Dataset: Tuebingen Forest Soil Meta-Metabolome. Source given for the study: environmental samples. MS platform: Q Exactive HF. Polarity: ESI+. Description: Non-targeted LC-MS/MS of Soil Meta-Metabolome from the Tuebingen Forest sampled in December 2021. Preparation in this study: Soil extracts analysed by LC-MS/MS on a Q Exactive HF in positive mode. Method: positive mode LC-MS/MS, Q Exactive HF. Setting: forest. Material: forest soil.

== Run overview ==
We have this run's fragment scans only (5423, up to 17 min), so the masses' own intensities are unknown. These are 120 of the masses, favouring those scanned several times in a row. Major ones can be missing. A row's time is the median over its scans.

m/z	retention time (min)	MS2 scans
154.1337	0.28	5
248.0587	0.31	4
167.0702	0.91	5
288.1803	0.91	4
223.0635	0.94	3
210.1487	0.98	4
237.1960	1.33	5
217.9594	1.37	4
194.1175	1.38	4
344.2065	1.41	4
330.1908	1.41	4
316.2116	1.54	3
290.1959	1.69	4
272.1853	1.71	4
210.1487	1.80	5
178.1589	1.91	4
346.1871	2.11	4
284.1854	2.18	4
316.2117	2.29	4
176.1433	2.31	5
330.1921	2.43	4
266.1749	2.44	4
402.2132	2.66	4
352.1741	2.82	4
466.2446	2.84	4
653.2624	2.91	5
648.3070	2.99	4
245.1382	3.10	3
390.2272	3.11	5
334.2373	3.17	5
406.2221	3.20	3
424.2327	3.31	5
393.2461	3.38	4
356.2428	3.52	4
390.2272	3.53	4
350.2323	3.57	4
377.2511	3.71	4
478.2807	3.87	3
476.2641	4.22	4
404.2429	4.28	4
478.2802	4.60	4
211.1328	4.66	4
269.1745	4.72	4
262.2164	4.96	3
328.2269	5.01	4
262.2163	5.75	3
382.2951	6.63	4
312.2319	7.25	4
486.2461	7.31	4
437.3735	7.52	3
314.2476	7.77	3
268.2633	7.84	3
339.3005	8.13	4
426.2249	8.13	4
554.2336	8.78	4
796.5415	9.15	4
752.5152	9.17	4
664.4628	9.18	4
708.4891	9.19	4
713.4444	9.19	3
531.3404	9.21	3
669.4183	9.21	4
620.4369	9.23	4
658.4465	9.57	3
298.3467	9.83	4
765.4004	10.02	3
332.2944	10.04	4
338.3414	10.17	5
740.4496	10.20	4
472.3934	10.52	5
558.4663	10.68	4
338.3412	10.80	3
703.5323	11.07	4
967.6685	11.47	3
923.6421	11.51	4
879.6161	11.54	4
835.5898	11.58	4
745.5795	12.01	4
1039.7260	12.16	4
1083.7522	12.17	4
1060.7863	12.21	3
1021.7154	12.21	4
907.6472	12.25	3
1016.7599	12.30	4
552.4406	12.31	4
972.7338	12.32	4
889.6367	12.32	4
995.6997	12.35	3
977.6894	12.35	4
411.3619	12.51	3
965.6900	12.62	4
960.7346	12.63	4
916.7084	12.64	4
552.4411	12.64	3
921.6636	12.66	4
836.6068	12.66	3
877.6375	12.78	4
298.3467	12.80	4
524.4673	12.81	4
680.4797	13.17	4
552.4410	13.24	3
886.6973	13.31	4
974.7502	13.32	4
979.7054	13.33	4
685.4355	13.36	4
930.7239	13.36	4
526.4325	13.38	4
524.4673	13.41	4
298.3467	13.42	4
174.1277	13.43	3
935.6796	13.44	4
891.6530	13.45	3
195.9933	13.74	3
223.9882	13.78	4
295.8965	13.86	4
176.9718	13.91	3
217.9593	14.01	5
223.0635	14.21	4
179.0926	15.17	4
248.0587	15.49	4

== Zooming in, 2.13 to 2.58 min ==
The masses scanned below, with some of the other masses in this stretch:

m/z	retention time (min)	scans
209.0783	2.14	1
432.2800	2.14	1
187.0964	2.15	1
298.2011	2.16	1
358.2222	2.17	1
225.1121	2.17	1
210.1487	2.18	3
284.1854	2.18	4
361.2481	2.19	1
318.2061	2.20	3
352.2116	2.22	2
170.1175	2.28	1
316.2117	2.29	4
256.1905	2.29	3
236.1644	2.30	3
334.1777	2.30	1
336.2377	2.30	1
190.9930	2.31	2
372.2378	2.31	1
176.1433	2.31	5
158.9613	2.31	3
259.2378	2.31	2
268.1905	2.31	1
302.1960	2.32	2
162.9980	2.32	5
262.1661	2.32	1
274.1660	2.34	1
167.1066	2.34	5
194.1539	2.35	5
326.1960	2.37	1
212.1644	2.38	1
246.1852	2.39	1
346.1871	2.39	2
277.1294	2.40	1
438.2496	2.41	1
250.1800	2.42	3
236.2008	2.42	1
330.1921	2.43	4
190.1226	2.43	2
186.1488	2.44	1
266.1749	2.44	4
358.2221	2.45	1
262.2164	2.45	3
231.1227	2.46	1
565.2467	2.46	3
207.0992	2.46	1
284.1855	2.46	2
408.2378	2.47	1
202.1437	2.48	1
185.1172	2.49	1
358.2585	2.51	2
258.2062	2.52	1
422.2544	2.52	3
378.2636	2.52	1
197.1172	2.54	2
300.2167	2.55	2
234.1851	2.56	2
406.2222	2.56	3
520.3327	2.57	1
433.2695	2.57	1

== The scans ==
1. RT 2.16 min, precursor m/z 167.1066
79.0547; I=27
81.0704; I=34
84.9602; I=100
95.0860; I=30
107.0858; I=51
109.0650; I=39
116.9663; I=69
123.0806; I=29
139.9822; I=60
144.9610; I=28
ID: Ion C10H15O2+, likely [M+H]+ of C10H14O2; structure open.
Assigned peaks: 79.0547 C6H7+ (C4H8O2 lost); 81.0704 C6H9+ (C4H6O2 lost); 95.0860 C7H11+ (C3H4O2 lost); 107.0858 C8H11+ (C2H4O2 lost); 109.0650 C7H9O+ (C3H6O lost); 123.0806 C8H11O+ (C2H4O lost)

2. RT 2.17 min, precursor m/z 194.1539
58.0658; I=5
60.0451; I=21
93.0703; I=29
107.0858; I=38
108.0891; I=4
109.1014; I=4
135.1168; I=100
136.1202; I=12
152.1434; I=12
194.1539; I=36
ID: Ion formula C12H20NO+; adduct and structure open.
Assigned peaks: 58.0658 C3H8N+; 60.0451 C2H6NO+; 93.0703 C7H9+; 107.0858 C8H11+ (C4H9NO lost); 109.1014 C8H13+ (C4H7NO lost); 152.1434 C10H18N+ (C2H2O lost); 194.1539 precursor

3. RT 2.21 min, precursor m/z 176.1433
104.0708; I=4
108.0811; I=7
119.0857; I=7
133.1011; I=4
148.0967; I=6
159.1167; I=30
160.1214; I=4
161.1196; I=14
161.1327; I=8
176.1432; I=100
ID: Ion formula C12H18N+; adduct and structure open.
Assigned peaks: 108.0811 C7H10N+ (C5H8 lost); 119.0857 C9H11+ (C3H7N lost); 161.1196 C11H15N+•; 176.1432 precursor

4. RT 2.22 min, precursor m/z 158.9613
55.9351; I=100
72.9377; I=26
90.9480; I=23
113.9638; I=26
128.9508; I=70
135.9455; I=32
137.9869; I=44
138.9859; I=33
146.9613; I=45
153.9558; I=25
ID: Reads as salt cluster ion.

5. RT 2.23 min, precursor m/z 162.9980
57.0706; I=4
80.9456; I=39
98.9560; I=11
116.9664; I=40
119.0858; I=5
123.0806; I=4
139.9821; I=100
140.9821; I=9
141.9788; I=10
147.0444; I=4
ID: Reads as inorganic or metal-containing ion.

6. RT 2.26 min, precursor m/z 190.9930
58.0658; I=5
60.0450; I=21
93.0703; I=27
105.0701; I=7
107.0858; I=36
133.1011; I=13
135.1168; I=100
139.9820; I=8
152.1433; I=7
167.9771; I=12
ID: Reads as inorganic or metal-containing ion. A better scan would help confirm this.

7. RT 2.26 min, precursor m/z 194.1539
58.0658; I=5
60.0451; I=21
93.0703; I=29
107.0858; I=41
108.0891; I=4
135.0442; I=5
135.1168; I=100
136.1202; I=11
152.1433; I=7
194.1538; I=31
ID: Ion formula C12H20NO+; adduct and structure open.
Assigned peaks: 58.0658 C3H8N+; 60.0451 C2H6NO+; 93.0703 C7H9+; 107.0858 C8H11+ (C4H9NO lost); 152.1433 C10H18N+ (C2H2O lost); 194.1538 precursor

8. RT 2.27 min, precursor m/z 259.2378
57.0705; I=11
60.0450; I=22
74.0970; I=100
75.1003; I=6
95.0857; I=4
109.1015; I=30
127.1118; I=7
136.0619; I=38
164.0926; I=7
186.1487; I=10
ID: Best ion formula, uncertain: C14H31N2O2+. This spectrum alone may not be enough to confirm it.
Assigned peaks: 57.0705 C4H9+; 60.0450 C2H6NO+; 74.0970 C4H12N+; 95.0857 C7H11+; 109.1015 C8H13+; 127.1118 C8H15O+; 186.1487 C10H20NO2+ (C4H11N lost)

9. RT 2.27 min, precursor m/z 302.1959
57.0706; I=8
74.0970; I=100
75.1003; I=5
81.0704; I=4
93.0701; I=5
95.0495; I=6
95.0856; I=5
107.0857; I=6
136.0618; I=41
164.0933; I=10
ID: Ion formula C15H28NO5+; adduct and structure open.
Assigned peaks: 57.0706 C4H9+; 81.0704 C6H9+; 93.0701 C7H9+; 95.0495 C6H7O+; 95.0856 C7H11+; 107.0857 C8H11+

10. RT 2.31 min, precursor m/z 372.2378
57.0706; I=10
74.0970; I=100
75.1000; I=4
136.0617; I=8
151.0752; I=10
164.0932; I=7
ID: Ion formula C19H34NO6+; adduct and structure open.
Assigned peaks: 57.0706 C4H9+; 151.0752 C9H11O2+

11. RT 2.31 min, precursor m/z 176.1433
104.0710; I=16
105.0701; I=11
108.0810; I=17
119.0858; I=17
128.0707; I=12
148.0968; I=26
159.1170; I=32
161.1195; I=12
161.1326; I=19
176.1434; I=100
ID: Ion formula C12H18N+; adduct and structure open. A better scan would help confirm this.

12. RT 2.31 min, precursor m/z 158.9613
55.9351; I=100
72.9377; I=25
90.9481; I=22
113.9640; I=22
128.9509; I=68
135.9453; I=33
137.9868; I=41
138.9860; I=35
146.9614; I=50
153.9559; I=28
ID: Reads as salt cluster ion.

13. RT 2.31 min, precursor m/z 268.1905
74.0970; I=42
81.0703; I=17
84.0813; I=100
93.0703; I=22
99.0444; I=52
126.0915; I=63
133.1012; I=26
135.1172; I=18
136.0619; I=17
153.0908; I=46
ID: Ion formula C15H26NO3+; adduct and structure open.
Assigned peaks: 74.0970 C4H12N+; 81.0703 C6H9+; 84.0813 C5H10N+; 93.0703 C7H9+; 99.0444 C5H7O2+; 126.0915 C7H12NO+; 153.0908 C9H13O2+

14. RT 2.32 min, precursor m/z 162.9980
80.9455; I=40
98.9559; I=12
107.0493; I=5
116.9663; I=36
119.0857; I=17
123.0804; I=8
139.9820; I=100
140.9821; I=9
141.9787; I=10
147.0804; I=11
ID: Reads as inorganic or metal-containing ion. A better scan would help confirm this.

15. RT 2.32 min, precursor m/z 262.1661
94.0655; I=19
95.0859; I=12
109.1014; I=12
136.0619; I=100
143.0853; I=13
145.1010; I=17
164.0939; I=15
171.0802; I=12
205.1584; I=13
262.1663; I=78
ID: Low-mass fragments fit 109.1014 C8H13+, 95.0859 C7H11+.

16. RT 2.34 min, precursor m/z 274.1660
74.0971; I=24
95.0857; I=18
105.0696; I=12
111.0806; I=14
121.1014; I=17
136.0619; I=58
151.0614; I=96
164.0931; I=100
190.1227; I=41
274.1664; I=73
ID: Candidate ion formulas, none certain: C14H20N5O+ 0.58. The first would be C14H19N5O as [M+H]+. If C14H20N5O+: assigned ions: 190.1227 C12H16NO+, 164.0931 C7H10N5+, 151.0614 C6H7N4O+, 111.0806 C7H11O+, 105.0696 C8H9+, 95.0857 C7H11+, 74.0971 C4H12N+.

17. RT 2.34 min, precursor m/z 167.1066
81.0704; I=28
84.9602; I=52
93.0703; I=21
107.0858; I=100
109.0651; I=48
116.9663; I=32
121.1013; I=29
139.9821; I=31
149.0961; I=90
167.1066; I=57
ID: Ion formula C10H15O2+; adduct and structure open.
Assigned peaks: 81.0704 C6H9+ (C4H6O2 lost); 93.0703 C7H9+ (C3H6O2 lost); 107.0858 C8H11+ (C2H4O2 lost); 109.0651 C7H9O+ (C3H6O lost); 149.0961 C10H13O+ (H2O lost); 167.1066 precursor

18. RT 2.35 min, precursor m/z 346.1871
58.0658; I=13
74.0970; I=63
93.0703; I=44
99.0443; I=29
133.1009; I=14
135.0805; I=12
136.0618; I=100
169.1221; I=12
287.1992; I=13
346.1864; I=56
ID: Low-mass fragments fit 169.1221 C10H17O2+, 135.0805 C9H11O+, 99.0443 C5H7O2+, 93.0703 C7H9+, 74.0970 C4H12N+.

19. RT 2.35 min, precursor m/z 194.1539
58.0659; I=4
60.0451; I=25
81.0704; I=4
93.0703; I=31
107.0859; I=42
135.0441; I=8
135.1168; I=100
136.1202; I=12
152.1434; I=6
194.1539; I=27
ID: Ion formula C12H20NO+; adduct and structure open.
Assigned peaks: 58.0659 C3H8N+; 60.0451 C2H6NO+; 81.0704 C6H9+; 93.0703 C7H9+; 107.0859 C8H11+ (C4H9NO lost); 152.1434 C10H18N+ (C2H2O lost); 194.1539 precursor

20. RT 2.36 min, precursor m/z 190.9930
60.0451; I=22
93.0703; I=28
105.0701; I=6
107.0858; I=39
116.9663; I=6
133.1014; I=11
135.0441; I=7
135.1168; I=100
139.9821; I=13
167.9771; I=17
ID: Reads as inorganic or metal-containing ion. A better scan would help confirm this.

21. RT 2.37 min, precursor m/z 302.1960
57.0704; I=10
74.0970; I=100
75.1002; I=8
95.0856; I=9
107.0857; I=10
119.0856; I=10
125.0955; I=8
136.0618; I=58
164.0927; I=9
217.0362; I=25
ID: Ion formula C15H28NO5+; adduct and structure open.
Assigned peaks: 57.0704 C4H9+; 95.0856 C7H11+; 107.0857 C8H11+; 119.0856 C9H11+; 125.0955 C8H13O+; 164.0927 C6H14NO4+

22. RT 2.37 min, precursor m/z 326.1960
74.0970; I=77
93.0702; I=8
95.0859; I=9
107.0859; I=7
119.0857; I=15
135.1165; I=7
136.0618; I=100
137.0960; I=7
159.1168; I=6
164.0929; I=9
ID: Best ion formula, uncertain: C17H28NO5+. This spectrum alone may not be enough to confirm it.

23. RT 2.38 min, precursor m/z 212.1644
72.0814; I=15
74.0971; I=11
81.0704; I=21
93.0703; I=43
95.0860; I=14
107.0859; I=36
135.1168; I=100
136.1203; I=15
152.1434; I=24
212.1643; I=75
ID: Ion formula C12H22NO2+; adduct and structure open.
Assigned peaks: 72.0814 C4H10N+; 74.0971 C4H12N+; 81.0704 C6H9+; 93.0703 C7H9+; 95.0860 C7H11+; 107.0859 C8H11+; 152.1434 C10H18N+ (C2H4O2 lost); 212.1643 precursor

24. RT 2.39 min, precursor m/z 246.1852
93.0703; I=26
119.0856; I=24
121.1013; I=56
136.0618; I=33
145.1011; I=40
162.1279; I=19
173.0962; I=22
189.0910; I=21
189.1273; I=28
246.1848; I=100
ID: Best ion formula, uncertain: C16H24NO+.
Assigned peaks: 93.0703 C7H9+; 119.0856 C9H11+; 162.1279 C11H16N+ (C5H8O lost); 173.0962 C12H13O+ (C4H11N lost); 189.1273 C13H17O+ (C3H7N lost); 246.1848 precursor

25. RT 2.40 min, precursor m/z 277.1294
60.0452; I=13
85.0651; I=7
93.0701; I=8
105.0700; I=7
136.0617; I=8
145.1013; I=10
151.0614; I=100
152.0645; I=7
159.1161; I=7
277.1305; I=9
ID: Candidate ion formulas, none certain: C13H17N4O3+ 0.50. The first would be C13H16N4O3 as [M+H]+. If C13H17N4O3+: assigned product ions: 151.0614 C6H7N4O+, 105.0700 C8H9+, 93.0701 C7H9+, 85.0651 C5H9O+, 60.0452 C2H6NO+.

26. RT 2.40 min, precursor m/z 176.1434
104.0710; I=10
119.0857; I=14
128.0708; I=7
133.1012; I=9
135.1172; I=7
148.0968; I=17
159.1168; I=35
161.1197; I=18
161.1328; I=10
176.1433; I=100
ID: Ion formula C12H18N+; adduct and structure open.
Assigned peaks: 119.0857 C9H11+ (C3H7N lost); 161.1197 C11H15N+•; 176.1433 precursor

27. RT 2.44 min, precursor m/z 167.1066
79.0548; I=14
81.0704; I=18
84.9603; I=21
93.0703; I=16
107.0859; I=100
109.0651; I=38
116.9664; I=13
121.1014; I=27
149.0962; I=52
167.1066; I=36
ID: Ion formula C10H15O2+; adduct and structure open. May be an in-source fragment.
Assigned peaks: 79.0548 C6H7+ (C4H8O2 lost); 81.0704 C6H9+ (C4H6O2 lost); 93.0703 C7H9+ (C3H6O2 lost); 107.0859 C8H11+ (C2H4O2 lost); 109.0651 C7H9O+ (C3H6O lost); 149.0962 C10H13O+ (H2O lost); 167.1066 precursor

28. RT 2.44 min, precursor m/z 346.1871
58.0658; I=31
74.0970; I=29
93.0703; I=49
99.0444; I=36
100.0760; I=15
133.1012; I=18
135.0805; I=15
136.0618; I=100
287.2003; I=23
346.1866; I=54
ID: Low-mass fragments fit 135.0805 C9H11O+, 100.0760 C5H10NO+, 99.0444 C5H7O2+, 93.0703 C7H9+, 74.0970 C4H12N+.

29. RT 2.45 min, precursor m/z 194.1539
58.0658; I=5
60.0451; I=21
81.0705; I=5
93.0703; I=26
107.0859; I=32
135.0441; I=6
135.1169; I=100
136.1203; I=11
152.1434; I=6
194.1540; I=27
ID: Ion formula C12H20NO+; adduct and structure open.
Assigned peaks: 58.0658 C3H8N+; 60.0451 C2H6NO+; 81.0705 C6H9+; 93.0703 C7H9+; 107.0859 C8H11+ (C4H9NO lost); 152.1434 C10H18N+ (C2H2O lost); 194.1540 precursor

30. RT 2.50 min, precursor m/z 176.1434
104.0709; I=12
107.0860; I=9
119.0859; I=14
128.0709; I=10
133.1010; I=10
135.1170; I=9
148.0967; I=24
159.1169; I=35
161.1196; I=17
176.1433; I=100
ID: Ion formula C12H18N+; adduct and structure open. A better scan would help confirm this.
Assigned peaks: 107.0860 C8H11+ (C4H7N lost); 119.0859 C9H11+ (C3H7N lost); 161.1196 C11H15N+•; 176.1433 precursor

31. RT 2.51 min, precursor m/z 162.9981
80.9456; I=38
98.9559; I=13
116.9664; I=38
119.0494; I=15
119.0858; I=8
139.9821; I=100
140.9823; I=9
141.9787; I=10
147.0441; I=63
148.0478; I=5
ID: Reads as inorganic or metal-containing ion. A better scan would help confirm this.

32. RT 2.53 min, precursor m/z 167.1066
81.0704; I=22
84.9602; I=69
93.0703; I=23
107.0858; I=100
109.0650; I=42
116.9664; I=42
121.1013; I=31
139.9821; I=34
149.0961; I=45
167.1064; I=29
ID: Ion formula C10H15O2+; adduct and structure open. May be an in-source fragment.
Assigned peaks: 81.0704 C6H9+ (C4H6O2 lost); 93.0703 C7H9+ (C3H6O2 lost); 107.0858 C8H11+ (C2H4O2 lost); 109.0650 C7H9O+ (C3H6O lost); 149.0961 C10H13O+ (H2O lost); 167.1064 precursor

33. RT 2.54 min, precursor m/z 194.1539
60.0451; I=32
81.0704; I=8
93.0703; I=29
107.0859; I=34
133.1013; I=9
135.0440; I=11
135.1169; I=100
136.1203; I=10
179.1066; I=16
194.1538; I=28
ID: Ion formula C12H20NO+; adduct and structure open.
Assigned peaks: 60.0451 C2H6NO+; 81.0704 C6H9+; 93.0703 C7H9+; 107.0859 C8H11+ (C4H9NO lost); 194.1538 precursor

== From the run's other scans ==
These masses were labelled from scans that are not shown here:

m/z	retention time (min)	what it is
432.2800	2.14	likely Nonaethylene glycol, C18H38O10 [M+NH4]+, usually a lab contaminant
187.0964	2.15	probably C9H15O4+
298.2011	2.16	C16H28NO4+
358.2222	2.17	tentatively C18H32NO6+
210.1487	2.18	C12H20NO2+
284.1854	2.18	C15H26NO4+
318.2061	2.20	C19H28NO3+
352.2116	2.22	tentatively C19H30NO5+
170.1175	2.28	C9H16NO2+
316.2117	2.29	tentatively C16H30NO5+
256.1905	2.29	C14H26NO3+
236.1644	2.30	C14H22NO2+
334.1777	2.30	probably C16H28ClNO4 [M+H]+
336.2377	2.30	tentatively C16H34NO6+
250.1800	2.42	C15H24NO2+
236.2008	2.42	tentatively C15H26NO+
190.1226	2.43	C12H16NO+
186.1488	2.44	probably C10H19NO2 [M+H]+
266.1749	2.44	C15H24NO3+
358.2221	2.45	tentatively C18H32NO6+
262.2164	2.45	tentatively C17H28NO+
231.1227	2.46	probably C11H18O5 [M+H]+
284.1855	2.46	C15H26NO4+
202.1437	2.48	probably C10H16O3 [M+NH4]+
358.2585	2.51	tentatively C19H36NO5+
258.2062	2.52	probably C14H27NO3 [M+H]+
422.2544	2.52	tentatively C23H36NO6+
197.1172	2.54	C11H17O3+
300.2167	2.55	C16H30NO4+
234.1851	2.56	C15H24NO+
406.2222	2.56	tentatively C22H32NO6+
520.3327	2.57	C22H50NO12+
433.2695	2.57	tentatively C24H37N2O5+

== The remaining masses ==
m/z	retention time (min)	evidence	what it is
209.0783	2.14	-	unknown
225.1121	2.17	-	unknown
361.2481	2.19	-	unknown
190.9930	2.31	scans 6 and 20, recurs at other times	probably an inorganic or metal-containing ion (perhaps background, or a peak's tail)
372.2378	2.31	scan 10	C19H34NO6+
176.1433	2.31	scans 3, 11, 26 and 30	C12H18N+
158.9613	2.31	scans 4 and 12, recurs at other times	probably a salt cluster ion (perhaps background, or a peak's tail)
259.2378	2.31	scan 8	tentatively C14H31N2O2+
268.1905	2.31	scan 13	C15H26NO3+
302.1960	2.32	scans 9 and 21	C15H28NO5+
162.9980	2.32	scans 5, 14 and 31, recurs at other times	probably an inorganic or metal-containing ion (perhaps background, or a peak's tail)
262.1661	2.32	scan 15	unknown
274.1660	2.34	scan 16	unknown
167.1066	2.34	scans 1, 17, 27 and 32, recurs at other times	probably C10H14O2 [M+H]+ (perhaps background, or a peak's tail)
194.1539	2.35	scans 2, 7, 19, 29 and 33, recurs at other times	C12H20NO+ (perhaps background, or a peak's tail)
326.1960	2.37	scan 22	tentatively C17H28NO5+
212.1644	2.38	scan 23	C12H22NO2+
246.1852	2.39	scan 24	tentatively C16H24NO+
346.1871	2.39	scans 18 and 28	unknown
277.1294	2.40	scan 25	unknown
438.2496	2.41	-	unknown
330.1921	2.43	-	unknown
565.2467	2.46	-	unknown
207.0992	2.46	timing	probably [M+Na]+ of the molecule that gives 202.1437 (C10H16O3)
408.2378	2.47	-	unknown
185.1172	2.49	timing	probably [M+H]+ of the molecule that gives 202.1437 (C10H16O3)
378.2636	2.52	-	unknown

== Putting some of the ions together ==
- At 2.48 min, 3 masses probably come from one molecule, C10H16O3: 202.1437 [M+NH4]+, 185.1172 [M+H]+ and 207.0992 [M+Na]+.